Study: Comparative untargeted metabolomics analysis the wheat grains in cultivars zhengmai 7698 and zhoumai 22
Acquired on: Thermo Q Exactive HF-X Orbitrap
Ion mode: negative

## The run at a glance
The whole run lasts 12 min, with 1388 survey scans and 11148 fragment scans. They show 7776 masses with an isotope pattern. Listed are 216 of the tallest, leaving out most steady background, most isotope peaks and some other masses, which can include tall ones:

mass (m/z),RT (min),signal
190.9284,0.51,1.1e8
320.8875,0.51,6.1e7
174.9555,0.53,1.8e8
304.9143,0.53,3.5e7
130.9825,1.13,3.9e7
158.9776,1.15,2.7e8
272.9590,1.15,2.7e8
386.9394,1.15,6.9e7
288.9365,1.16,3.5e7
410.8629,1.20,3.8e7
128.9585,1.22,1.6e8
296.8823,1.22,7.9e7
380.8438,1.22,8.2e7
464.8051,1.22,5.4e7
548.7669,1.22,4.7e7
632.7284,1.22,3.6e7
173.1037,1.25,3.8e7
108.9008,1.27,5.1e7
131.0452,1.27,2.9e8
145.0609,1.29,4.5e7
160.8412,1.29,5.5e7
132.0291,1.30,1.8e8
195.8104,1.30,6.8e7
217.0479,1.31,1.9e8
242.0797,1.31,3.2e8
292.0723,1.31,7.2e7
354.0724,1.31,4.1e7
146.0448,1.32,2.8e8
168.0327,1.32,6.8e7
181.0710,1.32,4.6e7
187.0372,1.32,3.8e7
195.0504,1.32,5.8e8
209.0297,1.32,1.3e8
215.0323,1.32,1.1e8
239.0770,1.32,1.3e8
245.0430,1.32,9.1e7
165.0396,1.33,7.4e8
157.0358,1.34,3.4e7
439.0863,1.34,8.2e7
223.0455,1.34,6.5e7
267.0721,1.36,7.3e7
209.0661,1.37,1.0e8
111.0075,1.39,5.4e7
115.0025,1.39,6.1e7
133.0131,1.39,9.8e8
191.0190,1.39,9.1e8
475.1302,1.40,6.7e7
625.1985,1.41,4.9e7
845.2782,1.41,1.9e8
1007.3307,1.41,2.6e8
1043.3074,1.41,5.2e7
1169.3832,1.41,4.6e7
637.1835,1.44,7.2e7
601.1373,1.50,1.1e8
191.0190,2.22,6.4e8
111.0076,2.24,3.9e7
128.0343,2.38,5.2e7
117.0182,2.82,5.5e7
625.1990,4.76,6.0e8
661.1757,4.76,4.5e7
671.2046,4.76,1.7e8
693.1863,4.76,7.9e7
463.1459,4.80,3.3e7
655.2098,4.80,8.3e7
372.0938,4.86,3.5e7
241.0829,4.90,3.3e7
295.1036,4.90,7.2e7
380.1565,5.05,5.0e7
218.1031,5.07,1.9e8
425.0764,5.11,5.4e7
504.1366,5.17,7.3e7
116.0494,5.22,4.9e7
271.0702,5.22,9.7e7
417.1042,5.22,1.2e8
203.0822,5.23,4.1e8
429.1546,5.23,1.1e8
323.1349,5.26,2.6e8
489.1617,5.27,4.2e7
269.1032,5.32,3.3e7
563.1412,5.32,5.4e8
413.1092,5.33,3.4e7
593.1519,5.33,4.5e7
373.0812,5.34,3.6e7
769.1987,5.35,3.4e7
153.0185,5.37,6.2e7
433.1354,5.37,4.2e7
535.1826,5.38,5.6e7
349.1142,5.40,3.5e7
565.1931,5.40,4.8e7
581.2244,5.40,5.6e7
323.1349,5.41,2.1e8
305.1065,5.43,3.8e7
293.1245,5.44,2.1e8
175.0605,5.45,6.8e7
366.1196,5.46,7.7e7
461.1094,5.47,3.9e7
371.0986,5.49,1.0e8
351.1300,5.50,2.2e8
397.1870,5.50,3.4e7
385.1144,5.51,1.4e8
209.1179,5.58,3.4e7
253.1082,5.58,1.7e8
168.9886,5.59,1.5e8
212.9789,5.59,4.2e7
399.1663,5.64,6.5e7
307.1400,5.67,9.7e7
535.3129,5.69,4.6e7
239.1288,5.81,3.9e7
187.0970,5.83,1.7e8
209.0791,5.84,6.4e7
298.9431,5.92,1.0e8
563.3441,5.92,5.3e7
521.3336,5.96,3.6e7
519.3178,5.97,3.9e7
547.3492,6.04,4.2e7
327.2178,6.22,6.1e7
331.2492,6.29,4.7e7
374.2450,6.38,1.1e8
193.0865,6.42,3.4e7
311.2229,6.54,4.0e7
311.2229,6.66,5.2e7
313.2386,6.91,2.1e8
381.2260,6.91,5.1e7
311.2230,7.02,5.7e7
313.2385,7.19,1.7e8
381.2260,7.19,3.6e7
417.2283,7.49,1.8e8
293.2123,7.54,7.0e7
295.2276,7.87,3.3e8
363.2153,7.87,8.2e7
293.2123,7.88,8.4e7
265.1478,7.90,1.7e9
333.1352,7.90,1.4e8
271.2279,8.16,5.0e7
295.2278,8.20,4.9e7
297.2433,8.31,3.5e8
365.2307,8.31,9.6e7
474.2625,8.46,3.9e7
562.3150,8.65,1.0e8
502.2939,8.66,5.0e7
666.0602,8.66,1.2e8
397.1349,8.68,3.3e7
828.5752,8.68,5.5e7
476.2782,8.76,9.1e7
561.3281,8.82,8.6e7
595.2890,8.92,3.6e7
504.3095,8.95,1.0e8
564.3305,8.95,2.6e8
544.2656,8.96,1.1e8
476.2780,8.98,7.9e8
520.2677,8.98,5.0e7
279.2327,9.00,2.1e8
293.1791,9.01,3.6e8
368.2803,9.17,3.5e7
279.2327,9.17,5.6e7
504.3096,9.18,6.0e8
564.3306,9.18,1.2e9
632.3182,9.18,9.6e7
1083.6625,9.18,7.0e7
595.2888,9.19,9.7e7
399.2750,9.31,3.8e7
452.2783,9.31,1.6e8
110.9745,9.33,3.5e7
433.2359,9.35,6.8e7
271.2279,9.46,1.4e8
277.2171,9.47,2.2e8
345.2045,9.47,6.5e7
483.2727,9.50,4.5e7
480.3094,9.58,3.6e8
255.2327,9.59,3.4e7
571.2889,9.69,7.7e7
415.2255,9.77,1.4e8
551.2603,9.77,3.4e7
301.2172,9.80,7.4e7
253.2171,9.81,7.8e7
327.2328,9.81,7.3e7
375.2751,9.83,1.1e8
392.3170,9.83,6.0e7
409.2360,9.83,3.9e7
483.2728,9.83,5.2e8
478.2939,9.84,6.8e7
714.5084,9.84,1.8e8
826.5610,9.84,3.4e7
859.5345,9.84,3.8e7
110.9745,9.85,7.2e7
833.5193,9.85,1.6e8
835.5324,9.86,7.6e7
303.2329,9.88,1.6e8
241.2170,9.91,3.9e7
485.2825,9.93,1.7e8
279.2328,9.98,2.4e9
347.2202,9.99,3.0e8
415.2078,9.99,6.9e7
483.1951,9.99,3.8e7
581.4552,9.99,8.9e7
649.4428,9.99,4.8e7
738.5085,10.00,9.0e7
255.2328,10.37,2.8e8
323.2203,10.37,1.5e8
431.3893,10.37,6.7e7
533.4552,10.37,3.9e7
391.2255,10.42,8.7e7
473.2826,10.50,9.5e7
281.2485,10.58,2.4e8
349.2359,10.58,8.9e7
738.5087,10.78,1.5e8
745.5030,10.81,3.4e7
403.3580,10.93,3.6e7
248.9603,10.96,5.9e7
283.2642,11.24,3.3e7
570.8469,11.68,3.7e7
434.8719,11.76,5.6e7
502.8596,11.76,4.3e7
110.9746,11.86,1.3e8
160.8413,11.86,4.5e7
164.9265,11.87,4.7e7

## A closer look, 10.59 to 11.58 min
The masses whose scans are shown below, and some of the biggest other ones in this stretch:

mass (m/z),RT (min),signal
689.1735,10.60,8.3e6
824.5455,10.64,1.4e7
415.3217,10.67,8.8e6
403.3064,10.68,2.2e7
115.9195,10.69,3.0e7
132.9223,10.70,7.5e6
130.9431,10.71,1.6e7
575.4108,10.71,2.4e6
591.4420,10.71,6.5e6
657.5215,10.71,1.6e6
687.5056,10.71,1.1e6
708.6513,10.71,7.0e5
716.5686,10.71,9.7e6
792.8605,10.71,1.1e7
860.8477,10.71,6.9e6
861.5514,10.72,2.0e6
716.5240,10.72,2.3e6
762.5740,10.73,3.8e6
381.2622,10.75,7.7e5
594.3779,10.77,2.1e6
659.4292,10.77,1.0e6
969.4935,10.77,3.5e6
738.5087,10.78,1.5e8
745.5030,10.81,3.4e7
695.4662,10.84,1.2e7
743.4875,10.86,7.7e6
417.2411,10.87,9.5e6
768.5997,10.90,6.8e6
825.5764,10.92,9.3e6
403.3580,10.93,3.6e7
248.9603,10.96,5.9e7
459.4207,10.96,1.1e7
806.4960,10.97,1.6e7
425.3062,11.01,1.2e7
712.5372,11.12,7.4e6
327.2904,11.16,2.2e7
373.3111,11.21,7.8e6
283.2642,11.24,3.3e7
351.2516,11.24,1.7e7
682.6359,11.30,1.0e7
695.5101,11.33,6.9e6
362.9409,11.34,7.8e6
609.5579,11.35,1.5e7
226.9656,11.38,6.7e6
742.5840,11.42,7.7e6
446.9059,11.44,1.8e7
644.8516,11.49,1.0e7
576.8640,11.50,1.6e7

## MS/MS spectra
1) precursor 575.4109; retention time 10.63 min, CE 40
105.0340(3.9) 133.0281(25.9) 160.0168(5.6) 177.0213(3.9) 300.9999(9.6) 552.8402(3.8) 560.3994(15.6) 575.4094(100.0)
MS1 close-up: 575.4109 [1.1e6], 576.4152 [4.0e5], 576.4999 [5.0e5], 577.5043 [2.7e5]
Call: Best ion formula, uncertain: C38H55O4-. This scan alone may not settle the call.

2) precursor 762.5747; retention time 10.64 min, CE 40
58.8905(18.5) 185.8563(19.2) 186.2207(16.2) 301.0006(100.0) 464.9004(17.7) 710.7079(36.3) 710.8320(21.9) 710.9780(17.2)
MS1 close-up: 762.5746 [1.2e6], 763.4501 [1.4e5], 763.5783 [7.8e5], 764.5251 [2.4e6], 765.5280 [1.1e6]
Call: Best ion formula, uncertain: C41H80NO11-. Another ion of the same compound would help confirm this. Much of the strong signal is not assigned to this ion.

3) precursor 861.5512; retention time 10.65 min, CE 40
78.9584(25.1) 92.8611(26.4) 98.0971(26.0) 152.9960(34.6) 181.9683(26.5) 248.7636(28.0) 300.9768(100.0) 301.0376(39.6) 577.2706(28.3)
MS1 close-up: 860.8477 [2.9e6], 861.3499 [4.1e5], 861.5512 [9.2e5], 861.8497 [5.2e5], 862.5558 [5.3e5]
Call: Best ion formula, uncertain: C45H82O13P-. This scan alone may not settle the call. The spectrum may be mixed.

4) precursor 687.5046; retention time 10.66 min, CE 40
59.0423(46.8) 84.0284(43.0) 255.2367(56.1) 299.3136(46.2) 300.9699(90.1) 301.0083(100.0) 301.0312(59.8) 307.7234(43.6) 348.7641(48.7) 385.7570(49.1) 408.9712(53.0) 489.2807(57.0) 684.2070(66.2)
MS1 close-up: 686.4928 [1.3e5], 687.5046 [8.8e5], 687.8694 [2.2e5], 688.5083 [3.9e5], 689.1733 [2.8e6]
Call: Best ion formula, uncertain: C38H71O10-. This scan alone may not settle the call. Much of the strong signal is not assigned to this ion.

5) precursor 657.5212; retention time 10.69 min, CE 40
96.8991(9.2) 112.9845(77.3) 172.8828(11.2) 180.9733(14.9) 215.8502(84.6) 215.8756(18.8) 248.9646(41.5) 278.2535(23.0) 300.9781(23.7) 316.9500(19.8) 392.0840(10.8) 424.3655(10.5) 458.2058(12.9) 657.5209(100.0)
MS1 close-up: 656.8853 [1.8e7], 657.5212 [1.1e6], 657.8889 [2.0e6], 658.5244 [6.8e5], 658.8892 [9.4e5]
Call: Likely inorganic or metal-containing ion. Estimated probability 0.65. The spectrum may be mixed.

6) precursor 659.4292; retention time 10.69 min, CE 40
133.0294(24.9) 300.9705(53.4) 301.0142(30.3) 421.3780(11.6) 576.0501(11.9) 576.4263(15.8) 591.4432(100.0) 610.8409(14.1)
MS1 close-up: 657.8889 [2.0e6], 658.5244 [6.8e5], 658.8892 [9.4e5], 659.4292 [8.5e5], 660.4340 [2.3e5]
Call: Best ion formula, uncertain: C40H60NaO6-. Another ion of the same compound would help confirm this. The spectrum may be mixed.

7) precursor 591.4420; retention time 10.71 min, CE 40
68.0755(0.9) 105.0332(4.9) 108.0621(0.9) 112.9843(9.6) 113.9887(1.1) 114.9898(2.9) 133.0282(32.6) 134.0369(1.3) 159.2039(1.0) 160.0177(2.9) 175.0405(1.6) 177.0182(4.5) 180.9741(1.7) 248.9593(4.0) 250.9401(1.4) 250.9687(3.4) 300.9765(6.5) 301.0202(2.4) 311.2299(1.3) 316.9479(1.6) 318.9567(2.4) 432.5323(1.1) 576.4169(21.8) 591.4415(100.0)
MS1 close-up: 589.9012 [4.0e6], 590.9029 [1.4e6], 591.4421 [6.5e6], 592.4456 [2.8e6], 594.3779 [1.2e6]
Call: Tentatively Sitostanyl ferulate, CCC(CCC(C)C1CCC2C3CCC4CC(OC(=O)C=Cc5ccc(O)c(OC)c5)CCC4(C)C3CCC12C)C(C)C or a related isomer (C39H60O4, [M-H]-).

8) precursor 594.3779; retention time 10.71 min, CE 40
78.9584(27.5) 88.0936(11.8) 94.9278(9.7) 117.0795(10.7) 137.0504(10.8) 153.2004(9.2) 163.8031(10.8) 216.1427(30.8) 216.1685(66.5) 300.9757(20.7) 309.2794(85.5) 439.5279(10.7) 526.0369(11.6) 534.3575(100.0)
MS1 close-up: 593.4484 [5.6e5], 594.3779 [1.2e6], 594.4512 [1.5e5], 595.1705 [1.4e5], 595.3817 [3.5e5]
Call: Best ion formula, uncertain: C29H57NO9P-.

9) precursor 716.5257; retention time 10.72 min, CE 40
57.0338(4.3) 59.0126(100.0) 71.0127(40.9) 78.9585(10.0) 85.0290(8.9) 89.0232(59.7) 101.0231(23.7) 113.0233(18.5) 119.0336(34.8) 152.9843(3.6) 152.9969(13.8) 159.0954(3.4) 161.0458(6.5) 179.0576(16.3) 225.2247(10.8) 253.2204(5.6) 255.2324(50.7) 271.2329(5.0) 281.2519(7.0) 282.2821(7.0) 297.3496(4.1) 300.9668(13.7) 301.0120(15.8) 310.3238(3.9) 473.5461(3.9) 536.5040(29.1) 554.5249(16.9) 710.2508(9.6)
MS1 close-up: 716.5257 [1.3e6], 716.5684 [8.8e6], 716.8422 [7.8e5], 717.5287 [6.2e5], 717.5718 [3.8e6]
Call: Tentatively the lipid PE 34:1 (C39H76NO8P, [M-H]-). Estimated probability 0.56. The spectrum may be mixed.
Fragment ions: 297.3496 C21H45-; 179.0576 C9H9NO3-•; 119.0336 C4H7O4-; 113.0233 C5H5O3-; 101.0231 C4H5O3-; 89.0232 C3H5O3-; 85.0290 C4H5O2-; 78.9585 O3P-; 71.0127 C3H3O2-; 59.0126 C2H3O2-; 57.0338 C3H5O-

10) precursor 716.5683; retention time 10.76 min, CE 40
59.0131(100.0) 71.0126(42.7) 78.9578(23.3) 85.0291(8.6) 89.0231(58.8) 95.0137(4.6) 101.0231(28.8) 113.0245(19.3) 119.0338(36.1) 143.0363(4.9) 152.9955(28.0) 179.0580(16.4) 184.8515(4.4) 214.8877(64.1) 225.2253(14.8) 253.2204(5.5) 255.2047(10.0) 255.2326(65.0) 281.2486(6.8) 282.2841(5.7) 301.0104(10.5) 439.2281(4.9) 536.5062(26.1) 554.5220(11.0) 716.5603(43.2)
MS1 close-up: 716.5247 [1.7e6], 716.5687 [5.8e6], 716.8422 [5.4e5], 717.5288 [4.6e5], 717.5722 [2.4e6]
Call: Probably HexCer 34:0;O3, C40H79NO9, as [M-H]-. This scan alone may not settle the call. Estimated probability 0.73.
Fragment ions: 716.5603 precursor; 179.0580 C9H9NO3-•; 119.0338 C4H7O4-; 113.0245 C5H5O3-; 101.0231 C4H5O3-; 95.0137 C5H3O2-; 89.0231 C3H5O3-; 85.0291 C4H5O2-; 71.0126 C3H3O2-; 59.0131 C2H3O2-

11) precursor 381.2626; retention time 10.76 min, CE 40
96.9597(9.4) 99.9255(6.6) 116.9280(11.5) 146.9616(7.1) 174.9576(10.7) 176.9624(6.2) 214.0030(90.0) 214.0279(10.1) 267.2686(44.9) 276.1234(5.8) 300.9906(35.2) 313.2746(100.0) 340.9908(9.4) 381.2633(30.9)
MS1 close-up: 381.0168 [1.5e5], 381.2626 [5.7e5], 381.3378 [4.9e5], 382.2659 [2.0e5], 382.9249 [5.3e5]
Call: Best ion formula, uncertain: C20H38NaO5-. Another ion of the same compound would help confirm this. The spectrum may be mixed.

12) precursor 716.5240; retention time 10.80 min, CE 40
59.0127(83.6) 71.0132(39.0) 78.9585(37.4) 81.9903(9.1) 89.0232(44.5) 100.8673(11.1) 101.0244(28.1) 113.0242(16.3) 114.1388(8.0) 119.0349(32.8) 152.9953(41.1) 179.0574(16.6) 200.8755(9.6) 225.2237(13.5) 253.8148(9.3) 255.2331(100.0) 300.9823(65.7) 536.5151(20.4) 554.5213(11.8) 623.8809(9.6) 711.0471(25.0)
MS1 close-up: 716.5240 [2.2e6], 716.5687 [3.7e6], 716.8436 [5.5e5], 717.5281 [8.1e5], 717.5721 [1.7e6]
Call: Best ion formula, uncertain: C39H75NO8P-. Estimated probability 0.57. The spectrum may be mixed.
Fragment ions: 536.5151 C38H66N-; 179.0574 C9H9NO3-•; 152.9953 C3H6O5P-; 119.0349 C4H7O4-; 113.0242 C5H5O3-; 101.0244 C4H5O3-; 89.0232 C3H5O3-; 78.9585 O3P-; 71.0132 C3H3O2-; 59.0127 C2H3O2-

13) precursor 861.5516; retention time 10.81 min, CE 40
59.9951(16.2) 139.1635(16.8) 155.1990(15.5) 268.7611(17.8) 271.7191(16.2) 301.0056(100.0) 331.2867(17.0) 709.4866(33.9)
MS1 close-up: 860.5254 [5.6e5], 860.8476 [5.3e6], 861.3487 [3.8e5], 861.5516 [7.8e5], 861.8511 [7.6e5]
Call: Best ion formula, uncertain: C45H82O13P-. This scan alone may not settle the call. The spectrum may be mixed.

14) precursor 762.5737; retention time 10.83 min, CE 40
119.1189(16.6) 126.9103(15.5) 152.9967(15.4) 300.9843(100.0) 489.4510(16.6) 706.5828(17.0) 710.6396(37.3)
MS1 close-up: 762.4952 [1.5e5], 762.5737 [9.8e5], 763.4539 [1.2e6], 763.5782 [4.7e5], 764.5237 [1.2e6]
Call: Appears at about the same time as scan 10, and the two masses fit one molecule, C40H79NO9, as [M-H]- there and [M+HCOO]- here. So this ion is probably C41H80NO11-.

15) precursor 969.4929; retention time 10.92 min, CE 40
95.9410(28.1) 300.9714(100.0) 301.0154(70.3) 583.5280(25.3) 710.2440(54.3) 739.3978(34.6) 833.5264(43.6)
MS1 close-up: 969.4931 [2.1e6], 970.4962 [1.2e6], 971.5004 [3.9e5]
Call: Tentatively the lipid PI 36:5 (C45H77O13P, [M+CF3COO]-). Another ion of the same compound would help confirm this. Estimated probability 0.61.
Fragment ions: 583.5280 C36H71O5-; 300.9714 C8H5F3O7P-

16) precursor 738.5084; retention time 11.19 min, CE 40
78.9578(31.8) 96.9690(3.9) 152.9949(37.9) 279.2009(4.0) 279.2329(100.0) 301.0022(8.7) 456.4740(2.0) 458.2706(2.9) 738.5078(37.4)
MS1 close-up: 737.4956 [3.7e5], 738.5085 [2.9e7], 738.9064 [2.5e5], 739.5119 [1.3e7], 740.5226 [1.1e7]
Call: Best ion formula, uncertain: C39H74NNaO8P-. Another ion of the same compound would help confirm this.

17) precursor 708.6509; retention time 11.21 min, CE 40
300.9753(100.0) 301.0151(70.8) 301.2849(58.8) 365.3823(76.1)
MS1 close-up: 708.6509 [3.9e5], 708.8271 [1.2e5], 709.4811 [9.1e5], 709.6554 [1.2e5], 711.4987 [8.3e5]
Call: Best ion formula, uncertain: C44H86NO5-.

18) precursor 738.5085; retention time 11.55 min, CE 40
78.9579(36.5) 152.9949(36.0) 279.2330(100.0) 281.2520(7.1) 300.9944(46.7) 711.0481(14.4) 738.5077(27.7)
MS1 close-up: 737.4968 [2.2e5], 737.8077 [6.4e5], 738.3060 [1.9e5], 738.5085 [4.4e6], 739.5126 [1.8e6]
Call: Composition C41H73NO8P-; not identified further. This scan alone may not settle the call.

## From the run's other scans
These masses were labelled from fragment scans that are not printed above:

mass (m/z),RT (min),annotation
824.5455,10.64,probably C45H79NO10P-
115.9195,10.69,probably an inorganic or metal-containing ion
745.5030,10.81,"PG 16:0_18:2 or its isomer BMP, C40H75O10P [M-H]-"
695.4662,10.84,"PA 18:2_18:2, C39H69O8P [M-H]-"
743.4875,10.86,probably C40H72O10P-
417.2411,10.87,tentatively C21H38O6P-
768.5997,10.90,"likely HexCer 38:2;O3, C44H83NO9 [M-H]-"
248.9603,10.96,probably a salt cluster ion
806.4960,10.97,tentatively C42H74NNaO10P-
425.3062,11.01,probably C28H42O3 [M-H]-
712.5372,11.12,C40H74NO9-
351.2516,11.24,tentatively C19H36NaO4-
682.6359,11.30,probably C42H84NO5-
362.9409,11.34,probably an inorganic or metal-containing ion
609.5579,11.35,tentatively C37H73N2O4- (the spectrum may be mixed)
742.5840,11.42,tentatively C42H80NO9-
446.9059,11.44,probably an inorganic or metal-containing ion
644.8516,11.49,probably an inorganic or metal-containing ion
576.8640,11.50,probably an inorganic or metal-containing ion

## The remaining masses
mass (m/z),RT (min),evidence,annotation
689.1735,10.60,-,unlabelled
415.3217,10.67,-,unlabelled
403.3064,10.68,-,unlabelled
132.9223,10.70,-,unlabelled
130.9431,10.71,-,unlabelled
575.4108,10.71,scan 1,tentatively C38H55O4-
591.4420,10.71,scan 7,"tentatively Sitostanyl ferulate or an isomer, C39H60O4 [M-H]-"
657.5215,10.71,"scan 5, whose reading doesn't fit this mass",unlabelled
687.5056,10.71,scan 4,tentatively C38H71O10- (the spectrum may be mixed)
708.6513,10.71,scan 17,tentatively C44H86NO5-
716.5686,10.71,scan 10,"likely HexCer 34:0;O3, C40H79NO9 [M-H]-"
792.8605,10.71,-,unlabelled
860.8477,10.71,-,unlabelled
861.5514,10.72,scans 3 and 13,tentatively C45H82O13P- (the spectrum may be mixed)
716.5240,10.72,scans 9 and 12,"tentatively PE 34:1, C39H76NO8P [M-H]- (the spectrum may be mixed)"
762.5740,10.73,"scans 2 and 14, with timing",probably [M+HCOO]- of the molecule that gives 716.5686 (likely HexCer 34:0;O3)
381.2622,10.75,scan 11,tentatively C20H38NaO5- (the spectrum may be mixed)
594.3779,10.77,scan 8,tentatively C29H57NO9P-
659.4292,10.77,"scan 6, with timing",probably [M-H+HCOONa]- of the molecule that gives 591.4420 (tentatively Sitostanyl ferulate or an isomer)
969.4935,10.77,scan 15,"tentatively PI 36:5, C45H77O13P [M+CF3COO]-"
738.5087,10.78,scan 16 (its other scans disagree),tentatively C39H74NNaO8P-
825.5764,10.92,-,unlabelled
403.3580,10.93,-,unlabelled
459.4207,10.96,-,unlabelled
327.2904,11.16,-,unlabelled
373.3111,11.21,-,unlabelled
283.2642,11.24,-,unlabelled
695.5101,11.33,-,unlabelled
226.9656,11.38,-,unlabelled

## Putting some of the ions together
- At 10.71 min, 2 masses probably come from one molecule, likely HexCer 34:0;O3 (C40H79NO9): 716.5686 [M-H]- and 762.5740 [M+HCOO]-.
- At 10.71 min, 2 masses probably come from one molecule, tentatively Sitostanyl ferulate or an isomer (C39H60O4): 591.4420 [M-H]- and 659.4292 [M-H+HCOONa]-.